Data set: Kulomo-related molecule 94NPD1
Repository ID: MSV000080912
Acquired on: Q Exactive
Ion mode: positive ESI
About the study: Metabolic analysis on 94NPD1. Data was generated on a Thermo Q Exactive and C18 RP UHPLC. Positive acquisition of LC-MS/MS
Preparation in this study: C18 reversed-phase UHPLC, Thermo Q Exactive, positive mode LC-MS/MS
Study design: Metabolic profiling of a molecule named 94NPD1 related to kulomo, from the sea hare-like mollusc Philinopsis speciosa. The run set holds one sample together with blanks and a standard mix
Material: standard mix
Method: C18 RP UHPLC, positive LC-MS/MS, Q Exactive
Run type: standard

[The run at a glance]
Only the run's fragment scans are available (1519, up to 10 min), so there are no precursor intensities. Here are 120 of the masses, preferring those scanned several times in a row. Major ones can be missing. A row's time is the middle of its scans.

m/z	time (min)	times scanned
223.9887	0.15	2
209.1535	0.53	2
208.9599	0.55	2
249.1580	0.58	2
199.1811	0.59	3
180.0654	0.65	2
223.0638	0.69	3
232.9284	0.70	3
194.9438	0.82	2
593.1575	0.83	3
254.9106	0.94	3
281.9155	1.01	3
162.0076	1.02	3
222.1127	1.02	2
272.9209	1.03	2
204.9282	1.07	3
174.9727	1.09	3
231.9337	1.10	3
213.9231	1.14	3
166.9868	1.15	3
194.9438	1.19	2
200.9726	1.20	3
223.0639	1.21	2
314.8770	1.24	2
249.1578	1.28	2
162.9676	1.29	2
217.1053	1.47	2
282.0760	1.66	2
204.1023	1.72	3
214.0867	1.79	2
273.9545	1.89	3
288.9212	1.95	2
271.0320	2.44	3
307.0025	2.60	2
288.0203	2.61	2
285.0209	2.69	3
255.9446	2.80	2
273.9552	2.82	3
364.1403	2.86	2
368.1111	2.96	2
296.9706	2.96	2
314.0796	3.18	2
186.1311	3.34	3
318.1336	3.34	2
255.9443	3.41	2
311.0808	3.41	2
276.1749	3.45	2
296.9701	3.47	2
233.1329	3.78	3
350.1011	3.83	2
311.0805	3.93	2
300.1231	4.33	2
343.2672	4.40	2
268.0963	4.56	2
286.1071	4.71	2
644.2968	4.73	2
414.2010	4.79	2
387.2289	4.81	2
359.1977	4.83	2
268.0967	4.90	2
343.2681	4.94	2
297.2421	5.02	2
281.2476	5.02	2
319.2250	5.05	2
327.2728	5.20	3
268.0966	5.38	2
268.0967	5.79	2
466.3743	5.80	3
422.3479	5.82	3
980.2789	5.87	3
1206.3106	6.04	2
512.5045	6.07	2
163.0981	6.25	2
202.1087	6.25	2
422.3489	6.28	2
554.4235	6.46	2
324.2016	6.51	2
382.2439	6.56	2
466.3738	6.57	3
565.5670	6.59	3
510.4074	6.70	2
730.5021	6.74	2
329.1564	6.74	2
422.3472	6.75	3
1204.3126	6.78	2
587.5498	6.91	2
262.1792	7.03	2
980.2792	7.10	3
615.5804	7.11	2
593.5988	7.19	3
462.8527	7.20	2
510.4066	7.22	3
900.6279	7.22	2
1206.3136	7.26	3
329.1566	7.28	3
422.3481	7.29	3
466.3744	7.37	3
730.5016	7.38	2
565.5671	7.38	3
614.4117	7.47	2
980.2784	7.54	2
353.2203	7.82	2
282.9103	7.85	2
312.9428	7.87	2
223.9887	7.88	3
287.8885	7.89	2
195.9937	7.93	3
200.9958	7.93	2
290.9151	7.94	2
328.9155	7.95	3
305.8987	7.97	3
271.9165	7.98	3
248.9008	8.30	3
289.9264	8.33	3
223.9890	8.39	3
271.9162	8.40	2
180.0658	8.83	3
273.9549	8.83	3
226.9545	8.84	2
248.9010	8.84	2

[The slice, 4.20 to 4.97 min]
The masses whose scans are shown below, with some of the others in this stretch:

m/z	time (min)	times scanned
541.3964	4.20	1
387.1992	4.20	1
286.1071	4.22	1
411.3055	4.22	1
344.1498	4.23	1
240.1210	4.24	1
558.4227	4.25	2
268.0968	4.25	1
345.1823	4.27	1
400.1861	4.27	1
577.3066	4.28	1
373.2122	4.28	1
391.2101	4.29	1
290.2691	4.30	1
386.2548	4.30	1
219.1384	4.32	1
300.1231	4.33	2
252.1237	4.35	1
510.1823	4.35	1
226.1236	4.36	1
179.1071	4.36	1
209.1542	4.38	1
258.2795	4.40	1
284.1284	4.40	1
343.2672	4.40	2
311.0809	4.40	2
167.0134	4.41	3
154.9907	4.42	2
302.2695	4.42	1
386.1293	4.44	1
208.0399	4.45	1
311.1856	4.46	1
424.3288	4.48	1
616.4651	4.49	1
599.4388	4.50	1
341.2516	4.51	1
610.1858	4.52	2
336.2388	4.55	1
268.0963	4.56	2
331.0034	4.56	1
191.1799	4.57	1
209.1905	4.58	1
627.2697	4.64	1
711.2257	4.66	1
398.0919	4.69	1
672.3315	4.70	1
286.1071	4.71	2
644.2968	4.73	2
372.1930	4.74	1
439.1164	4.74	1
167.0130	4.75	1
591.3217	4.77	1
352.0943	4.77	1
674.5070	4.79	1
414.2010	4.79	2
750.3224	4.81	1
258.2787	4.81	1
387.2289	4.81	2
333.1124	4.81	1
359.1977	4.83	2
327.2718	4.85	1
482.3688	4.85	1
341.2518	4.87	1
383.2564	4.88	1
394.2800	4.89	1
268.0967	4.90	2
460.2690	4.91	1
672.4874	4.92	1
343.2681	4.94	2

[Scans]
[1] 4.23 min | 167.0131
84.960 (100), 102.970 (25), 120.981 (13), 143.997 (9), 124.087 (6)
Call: Likely inorganic or metal-containing ion.

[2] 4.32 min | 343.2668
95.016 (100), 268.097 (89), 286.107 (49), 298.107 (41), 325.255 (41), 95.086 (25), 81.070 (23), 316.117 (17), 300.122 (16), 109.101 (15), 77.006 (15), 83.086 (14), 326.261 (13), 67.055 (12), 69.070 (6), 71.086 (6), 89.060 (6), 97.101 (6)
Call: Mass differences fit H2O to 325.255. By mass alone: 109.101 C8H13+, 97.101 C7H13+, 95.086 C7H11+, 89.060 C4H9O2+, 83.086 C6H11+, 81.070 C6H9+, 71.086 C5H11+, 69.070 C5H9+, 67.055 C5H7+.

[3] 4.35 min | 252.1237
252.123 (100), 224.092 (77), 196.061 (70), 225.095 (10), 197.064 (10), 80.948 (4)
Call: Likely CCOC(=O)c1cc(C(=O)OCC)c(C)nc1C (C13H17NO4, [M+H]+). Class: Pyridines and derivatives.
Possible structures for C13H17NO4 [M+H]+ (probability): 0.71 CCOC(=O)c1cc(C(=O)OCC)c(C)nc1C; 0.08 diethyl 2-ethylpyridine-3,5-dicarboxylate, CCOC(=O)c1cnc(CC)c(C(=O)OCC)c1; 0.21 not listed
Peak assignments: 196.061 C9H10NO4+ (loss of C4H8); 224.092 C11H14NO4+ (loss of C2H4); 252.123 C13H18NO4+ (precursor)

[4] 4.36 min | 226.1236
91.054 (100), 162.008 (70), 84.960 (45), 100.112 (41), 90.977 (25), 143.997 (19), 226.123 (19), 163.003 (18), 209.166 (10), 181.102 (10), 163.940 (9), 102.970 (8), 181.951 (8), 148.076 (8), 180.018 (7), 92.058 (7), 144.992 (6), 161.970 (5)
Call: Tentative composition C15H16NO+. Some main peaks are unassigned, so the spectrum may be mixed.

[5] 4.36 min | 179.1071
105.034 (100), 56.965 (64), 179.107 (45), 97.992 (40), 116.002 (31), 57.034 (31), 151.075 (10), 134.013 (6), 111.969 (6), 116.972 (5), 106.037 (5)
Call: Ion C11H15O2+, likely [M+H]+ of C11H14O2; structure open.
Peak assignments: 57.034 C3H5O+; 105.034 C7H5O+ (loss of C4H10O); 151.075 C9H11O2+ (loss of C2H4); 179.107 C11H15O2+ (precursor)

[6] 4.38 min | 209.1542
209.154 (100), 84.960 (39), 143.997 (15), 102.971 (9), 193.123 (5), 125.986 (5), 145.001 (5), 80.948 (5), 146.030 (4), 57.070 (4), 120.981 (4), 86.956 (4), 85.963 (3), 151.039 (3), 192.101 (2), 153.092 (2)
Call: Tentative composition C13H21O2+. The call may need more than this one scan.

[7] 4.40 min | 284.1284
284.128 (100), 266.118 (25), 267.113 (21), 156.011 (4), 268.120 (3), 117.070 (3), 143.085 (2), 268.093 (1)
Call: Mass differences fit H2O to 266.118. By mass alone: 143.085 C11H11+, 117.070 C9H9+.

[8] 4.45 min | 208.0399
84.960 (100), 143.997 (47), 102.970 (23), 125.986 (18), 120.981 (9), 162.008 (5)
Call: Reads as calcium adduct ion (CaC7H10N3O2+).

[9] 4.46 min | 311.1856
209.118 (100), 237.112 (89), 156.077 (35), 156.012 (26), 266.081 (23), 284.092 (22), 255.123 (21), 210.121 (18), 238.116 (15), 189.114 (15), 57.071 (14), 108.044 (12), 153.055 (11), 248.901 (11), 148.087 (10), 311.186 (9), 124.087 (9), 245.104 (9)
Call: Tentative composition C17H27O5+. The call may need more than this one scan.
Peak assignments: 57.071 C4H9+; 153.055 C8H9O3+; 209.118 C12H17O3+; 237.112 C13H17O4+ (loss of C4H10O); 255.123 C13H19O5+ (loss of C4H8); 311.186 C17H27O5+ (precursor)

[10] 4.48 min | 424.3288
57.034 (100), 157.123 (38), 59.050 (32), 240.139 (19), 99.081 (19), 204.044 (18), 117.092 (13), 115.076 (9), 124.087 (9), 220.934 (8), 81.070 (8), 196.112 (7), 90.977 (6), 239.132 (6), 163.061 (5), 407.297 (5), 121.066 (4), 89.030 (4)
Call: [M+NH4]+ of C21H42O7; best candidate, uncertain: C=CCOCC(C)OCC(C)OCC(C)OCC(C)OCC(C)OCC(C)O. Class: Organooxygen compounds.
Possible structures for C21H42O7 [M+NH4]+ (probability): 0.57 C=CCOCC(C)OCC(C)OCC(C)OCC(C)OCC(C)OCC(C)O; 0.03 C=CCOC(C)COC(C)COC(C)COC(C)COC(C)COC(C)CO (in silico); 0.40 not listed
Peak assignments: 57.034 C3H5O+; 59.050 C3H7O+; 81.070 C6H9+; 99.081 C6H11O+; 115.076 C6H11O2+; 117.092 C6H13O2+; 121.066 C8H9O+; 157.123 C9H17O2+; 163.061 C6H11O5+

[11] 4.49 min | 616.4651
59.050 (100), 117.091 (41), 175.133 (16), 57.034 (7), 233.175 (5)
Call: Likely PPG (10), CC(O)COC(C)COC(C)COC(C)COC(C)COC(C)COC(C)COC(C)COC(C)COC(C)CO (C30H62O11, [M+NH4]+). Class: Organooxygen compounds.
Possible structures for C30H62O11 [M+NH4]+ (probability): 0.81 PPG (10), CC(O)COC(C)COC(C)COC(C)COC(C)COC(C)COC(C)COC(C)COC(C)COC(C)CO; 0.06 CC(O)COC(C)COC(C)COC(C)COC(C)COCC(C)OCC(C)OCC(C)OCC(C)OCC(C)O; 0.13 not listed
Peak assignments: 57.034 C3H5O+; 59.050 C3H7O+; 117.091 C6H13O2+; 175.133 C9H19O3+; 233.175 C12H25O4+

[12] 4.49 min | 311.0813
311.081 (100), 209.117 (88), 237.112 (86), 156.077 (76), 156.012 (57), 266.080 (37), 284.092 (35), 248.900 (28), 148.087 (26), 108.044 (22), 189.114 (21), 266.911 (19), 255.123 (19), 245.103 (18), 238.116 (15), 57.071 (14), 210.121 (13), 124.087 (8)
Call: By mass alone: 57.071 C4H9+. Formula candidates: C12H15N4O4S+ 0.19. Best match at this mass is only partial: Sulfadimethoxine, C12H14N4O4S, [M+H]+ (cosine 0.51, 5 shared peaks).

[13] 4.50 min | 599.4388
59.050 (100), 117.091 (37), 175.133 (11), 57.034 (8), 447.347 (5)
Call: Appears at about the same time as scan 11, and the two masses fit one molecule, C30H62O11, as [M+NH4]+ there and [M+H]+ here. PPG (10), C30H62O11, [M+H]+, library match (level 2). SMILES CC(O)COC(C)COC(C)COC(C)COC(C)COC(C)COC(C)COC(C)COC(C)COC(C)CO. (Organooxygen compounds).
Peak assignments: 57.034 C3H5O+; 59.050 C3H7O+; 117.091 C6H13O2+; 175.133 C9H19O3+

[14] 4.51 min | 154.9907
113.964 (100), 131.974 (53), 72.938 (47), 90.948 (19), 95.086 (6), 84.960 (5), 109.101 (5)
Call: Likely inorganic or metal-containing ion.

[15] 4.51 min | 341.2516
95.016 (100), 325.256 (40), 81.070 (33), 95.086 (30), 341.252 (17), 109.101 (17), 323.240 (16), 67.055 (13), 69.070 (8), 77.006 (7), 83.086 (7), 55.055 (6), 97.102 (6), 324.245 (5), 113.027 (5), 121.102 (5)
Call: By mass alone: 109.101 C8H13+, 97.102 C7H13+, 95.086 C7H11+, 83.086 C6H11+, 81.070 C6H9+, 69.070 C5H9+, 67.055 C5H7+, 55.055 C4H7+. Formula candidates: C20H37O2S+ 0.36.

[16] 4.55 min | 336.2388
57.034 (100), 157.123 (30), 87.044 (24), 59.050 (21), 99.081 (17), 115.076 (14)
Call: Ion C16H34NO6+, likely [M+NH4]+ of C16H30O6; structure open.
Peak assignments: 57.034 C3H5O+; 59.050 C3H7O+; 87.044 C4H7O2+; 99.081 C6H11O+; 115.076 C6H11O2+; 157.123 C9H17O2+

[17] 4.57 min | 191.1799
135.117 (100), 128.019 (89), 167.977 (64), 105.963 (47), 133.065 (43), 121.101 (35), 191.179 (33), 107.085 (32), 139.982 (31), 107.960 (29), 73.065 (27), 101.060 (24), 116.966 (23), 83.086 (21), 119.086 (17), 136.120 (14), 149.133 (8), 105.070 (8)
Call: Tentative composition C14H23+. Some main peaks are unassigned, so the spectrum may be mixed.

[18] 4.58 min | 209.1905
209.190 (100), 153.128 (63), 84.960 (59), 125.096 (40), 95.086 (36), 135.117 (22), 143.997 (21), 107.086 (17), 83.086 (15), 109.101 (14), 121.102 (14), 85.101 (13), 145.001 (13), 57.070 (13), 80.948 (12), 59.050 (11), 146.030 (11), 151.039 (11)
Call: The ion is C14H25O+.
Peak assignments: 57.070 C4H9+; 59.050 C3H7O+; 83.086 C6H11+; 85.101 C6H13+; 95.086 C7H11+; 107.086 C8H11+; 109.101 C8H13+; 121.102 C9H13+ (loss of C5H12O); 125.096 C8H13O+ (loss of C6H12); 135.117 C10H15+ (loss of C4H10O); 153.128 C10H17O+ (loss of C4H8); 209.190 C14H25O+ (precursor)

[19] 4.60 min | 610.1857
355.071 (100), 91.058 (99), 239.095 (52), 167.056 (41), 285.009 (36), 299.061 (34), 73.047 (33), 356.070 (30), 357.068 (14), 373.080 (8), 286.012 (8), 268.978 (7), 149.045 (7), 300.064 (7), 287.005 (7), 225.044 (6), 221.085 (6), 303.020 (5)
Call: Likely siloxane background ion.

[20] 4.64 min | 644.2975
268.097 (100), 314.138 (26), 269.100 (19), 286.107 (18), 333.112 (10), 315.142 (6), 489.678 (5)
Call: Likely Coumarin 314, CCOC(=O)c1cc2cc3c4c(c2oc1=O)CCCN4CCC3 (C18H19NO4, [2M+NH4]+). Class: Coumarins and derivatives. This ion alone may not settle the call.
Peak assignments: 268.097 C16H14NO3+ from *C(=O)c1cc2cc3c4c(c2oc1=O)CCCN4CCC3; 286.107 C16H16NO4+ from *OC(=O)c1cc2cc3c4c(c2oc1=O)CCCN4CCC3; 314.138 C18H20NO4+; 333.112 C21H17O4+

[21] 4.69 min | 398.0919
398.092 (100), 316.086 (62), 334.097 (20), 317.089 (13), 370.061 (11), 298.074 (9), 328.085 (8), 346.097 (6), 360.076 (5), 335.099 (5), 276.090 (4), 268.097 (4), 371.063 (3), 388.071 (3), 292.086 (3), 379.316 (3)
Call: Mass differences fit C2H4 to 370.061. Formula candidates: C17H20NO8S+ 0.26.

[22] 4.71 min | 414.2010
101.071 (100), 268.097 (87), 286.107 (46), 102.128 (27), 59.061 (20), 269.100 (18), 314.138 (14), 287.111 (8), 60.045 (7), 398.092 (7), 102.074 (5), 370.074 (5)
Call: By mass alone: 102.128 C6H16N+, 101.071 C4H9N2O+, 60.045 C2H6NO+, 59.061 C2H7N2+.

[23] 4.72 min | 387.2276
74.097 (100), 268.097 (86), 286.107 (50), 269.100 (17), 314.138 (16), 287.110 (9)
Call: Ion C22H31N2O4+, likely [M+H]+ of C22H30N2O4; structure open.
Peak assignments: 74.097 C4H12N+; 286.107 C16H16NO4+; 314.138 C18H20NO4+ (loss of C4H11N)

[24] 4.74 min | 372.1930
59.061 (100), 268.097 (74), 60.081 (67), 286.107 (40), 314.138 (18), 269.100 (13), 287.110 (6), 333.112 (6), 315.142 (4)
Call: By mass alone: 60.081 C3H10N+, 59.061 C2H7N2+. Formula candidates: C20H26N3O4+ 0.29.

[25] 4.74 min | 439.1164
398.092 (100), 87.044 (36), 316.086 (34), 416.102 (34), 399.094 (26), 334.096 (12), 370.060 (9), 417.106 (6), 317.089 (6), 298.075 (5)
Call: By mass alone: 87.044 C4H7O2+. Formula candidates: C19H23N2O8S+ 0.09.

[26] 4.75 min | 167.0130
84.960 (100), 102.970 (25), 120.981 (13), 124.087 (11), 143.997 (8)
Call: Likely inorganic or metal-containing ion.

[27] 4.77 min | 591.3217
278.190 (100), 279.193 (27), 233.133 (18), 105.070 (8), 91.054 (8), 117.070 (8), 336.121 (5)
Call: Tentative composition C38H43N2O4+.
Peak assignments: 91.054 C7H7+; 105.070 C8H9+; 117.070 C9H9+; 233.133 C18H17+; 278.190 C20H24N+

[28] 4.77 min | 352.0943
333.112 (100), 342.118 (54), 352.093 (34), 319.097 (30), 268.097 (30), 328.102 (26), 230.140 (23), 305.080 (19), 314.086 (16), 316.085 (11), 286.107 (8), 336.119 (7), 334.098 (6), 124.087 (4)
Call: The ion is C18H19KNO4+. This ion alone may not settle the call. Some main peaks are unassigned, so the spectrum may be mixed.

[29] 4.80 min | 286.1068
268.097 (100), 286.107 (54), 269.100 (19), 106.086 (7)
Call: Tentatively Coumarin 343, O=C(O)c1cc2cc3c4c(c2oc1=O)CCCN4CCC3 or a related isomer (C16H15NO4, [M+H]+). Class: Coumarins and derivatives.
Possible structures for C16H15NO4 [M+H]+ (probability): 0.45 Coumarin 343, O=C(O)c1cc2cc3c4c(c2oc1=O)CCCN4CCC3; 0.55 not listed
Peak assignments: 268.097 C16H14NO3+ (loss of H2O); 286.107 C16H16NO4+ (precursor)

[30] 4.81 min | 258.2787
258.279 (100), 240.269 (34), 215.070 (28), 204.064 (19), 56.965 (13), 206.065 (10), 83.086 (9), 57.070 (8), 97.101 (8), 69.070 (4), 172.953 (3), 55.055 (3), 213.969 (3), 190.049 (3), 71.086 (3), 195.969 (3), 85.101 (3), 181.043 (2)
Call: The ion is C16H36NO+.

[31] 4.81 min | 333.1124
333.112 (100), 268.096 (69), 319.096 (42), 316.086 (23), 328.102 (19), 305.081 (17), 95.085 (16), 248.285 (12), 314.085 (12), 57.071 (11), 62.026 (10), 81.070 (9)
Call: Mass differences fit NH3 to 316.086, C2H4 to 305.081. By mass alone: 95.085 C7H11+, 81.070 C6H9+, 57.071 C4H9+. Formula candidates: C13H21N2O6S+ 0.26; C15H23Cl2N2O2+ 0.14.

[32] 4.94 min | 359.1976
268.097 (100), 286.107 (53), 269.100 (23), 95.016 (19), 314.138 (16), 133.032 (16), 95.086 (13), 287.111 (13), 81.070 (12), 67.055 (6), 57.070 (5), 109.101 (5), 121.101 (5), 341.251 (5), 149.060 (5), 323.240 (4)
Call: The ion is C20H27N2O4+. Some main peaks are unassigned, so the spectrum may be mixed.

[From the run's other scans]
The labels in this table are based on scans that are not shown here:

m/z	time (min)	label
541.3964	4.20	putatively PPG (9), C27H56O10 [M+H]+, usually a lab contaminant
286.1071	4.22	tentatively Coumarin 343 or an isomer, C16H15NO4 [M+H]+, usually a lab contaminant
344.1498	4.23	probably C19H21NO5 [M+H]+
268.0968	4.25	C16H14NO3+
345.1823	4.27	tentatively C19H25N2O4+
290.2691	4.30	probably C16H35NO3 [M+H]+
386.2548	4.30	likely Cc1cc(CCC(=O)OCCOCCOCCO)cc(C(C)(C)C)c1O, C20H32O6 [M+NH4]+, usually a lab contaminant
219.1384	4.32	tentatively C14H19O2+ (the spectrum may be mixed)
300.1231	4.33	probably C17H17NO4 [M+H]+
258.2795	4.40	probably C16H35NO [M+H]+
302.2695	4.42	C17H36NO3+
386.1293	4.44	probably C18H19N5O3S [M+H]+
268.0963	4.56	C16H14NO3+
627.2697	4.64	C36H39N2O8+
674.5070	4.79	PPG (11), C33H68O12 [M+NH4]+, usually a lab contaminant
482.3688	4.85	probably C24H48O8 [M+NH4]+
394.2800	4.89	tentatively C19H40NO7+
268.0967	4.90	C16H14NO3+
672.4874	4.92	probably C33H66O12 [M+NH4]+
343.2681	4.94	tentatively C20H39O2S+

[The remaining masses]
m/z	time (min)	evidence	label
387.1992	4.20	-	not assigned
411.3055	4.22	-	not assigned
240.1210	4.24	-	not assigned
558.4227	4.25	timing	probably [M+NH4]+ of the molecule that gives 541.3964 (putatively PPG (9)), usually a lab contaminant
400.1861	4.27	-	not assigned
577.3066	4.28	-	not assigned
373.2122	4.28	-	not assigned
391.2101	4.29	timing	probably [M+Na]+ of the molecule that gives 386.2548 (likely Cc1cc(CCC(=O)OCCOCCOCCO)cc(C(C)(C)C)c1O), usually a lab contaminant
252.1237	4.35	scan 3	likely CCOC(=O)c1cc(C(=O)OCC)c(C)nc1C, C13H17NO4 [M+H]+
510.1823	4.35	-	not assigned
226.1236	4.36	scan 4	tentatively C15H16NO+ (the spectrum may be mixed)
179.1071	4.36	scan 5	probably C11H14O2 [M+H]+
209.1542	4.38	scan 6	tentatively C13H21O2+
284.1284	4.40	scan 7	not assigned
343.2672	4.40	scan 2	not assigned
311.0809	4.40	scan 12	not assigned
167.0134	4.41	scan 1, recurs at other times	probably an inorganic or metal-containing ion (perhaps background, or a peak's tail)
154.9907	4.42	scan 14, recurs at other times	probably an inorganic or metal-containing ion (perhaps background, or a peak's tail)
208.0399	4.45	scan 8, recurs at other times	probably a calcium adduct ion (perhaps background, or a peak's tail)
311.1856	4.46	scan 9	tentatively C17H27O5+
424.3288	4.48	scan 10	tentatively C=CCOCC(C)OCC(C)OCC(C)OCC(C)OCC(C)OCC(C)O, C21H42O7 [M+NH4]+, usually a lab contaminant
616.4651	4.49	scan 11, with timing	probably [M+NH4]+ of the molecule that gives 599.4388 (putatively PPG (10)), usually a lab contaminant
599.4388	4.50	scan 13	putatively PPG (10), C30H62O11 [M+H]+, usually a lab contaminant
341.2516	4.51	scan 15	not assigned
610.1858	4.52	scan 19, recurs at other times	probably a siloxane background ion (perhaps background, or a peak's tail)
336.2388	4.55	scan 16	probably C16H30O6 [M+NH4]+
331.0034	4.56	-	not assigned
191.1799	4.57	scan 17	tentatively C14H23+ (the spectrum may be mixed)
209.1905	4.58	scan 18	C14H25O+
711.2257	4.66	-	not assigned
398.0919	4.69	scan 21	not assigned
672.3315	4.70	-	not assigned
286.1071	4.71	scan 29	tentatively Coumarin 343 or an isomer, C16H15NO4 [M+H]+, usually a lab contaminant
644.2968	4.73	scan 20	likely Coumarin 314, C18H19NO4 [2M+NH4]+, usually a lab contaminant
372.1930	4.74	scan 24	not assigned
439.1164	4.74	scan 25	not assigned
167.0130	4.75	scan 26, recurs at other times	probably an inorganic or metal-containing ion (perhaps background, or a peak's tail)
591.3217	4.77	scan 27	tentatively C38H43N2O4+
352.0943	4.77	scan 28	probably C18H19KNO4+ (the spectrum may be mixed)
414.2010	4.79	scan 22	not assigned
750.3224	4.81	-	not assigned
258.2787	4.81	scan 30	probably C16H36NO+
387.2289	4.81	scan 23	probably C22H30N2O4 [M+H]+
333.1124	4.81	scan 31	not assigned
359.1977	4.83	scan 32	probably C20H27N2O4+ (the spectrum may be mixed)
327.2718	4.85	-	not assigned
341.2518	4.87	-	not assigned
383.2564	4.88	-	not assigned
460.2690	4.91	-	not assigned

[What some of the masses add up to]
- At 4.20 min, 2 masses probably come from one molecule, putatively PPG (9) (C27H56O10), usually a lab contaminant: 541.3964 [M+H]+ and 558.4227 [M+NH4]+.
- At 4.30 min, 2 masses probably come from one molecule, likely Cc1cc(CCC(=O)OCCOCCOCCO)cc(C(C)(C)C)c1O (C20H32O6), usually a lab contaminant: 386.2548 [M+NH4]+ and 391.2101 [M+Na]+.
- At 4.50 min, 2 masses probably come from one molecule, putatively PPG (10) (C30H62O11), usually a lab contaminant: 599.4388 [M+H]+ and 616.4651 [M+NH4]+.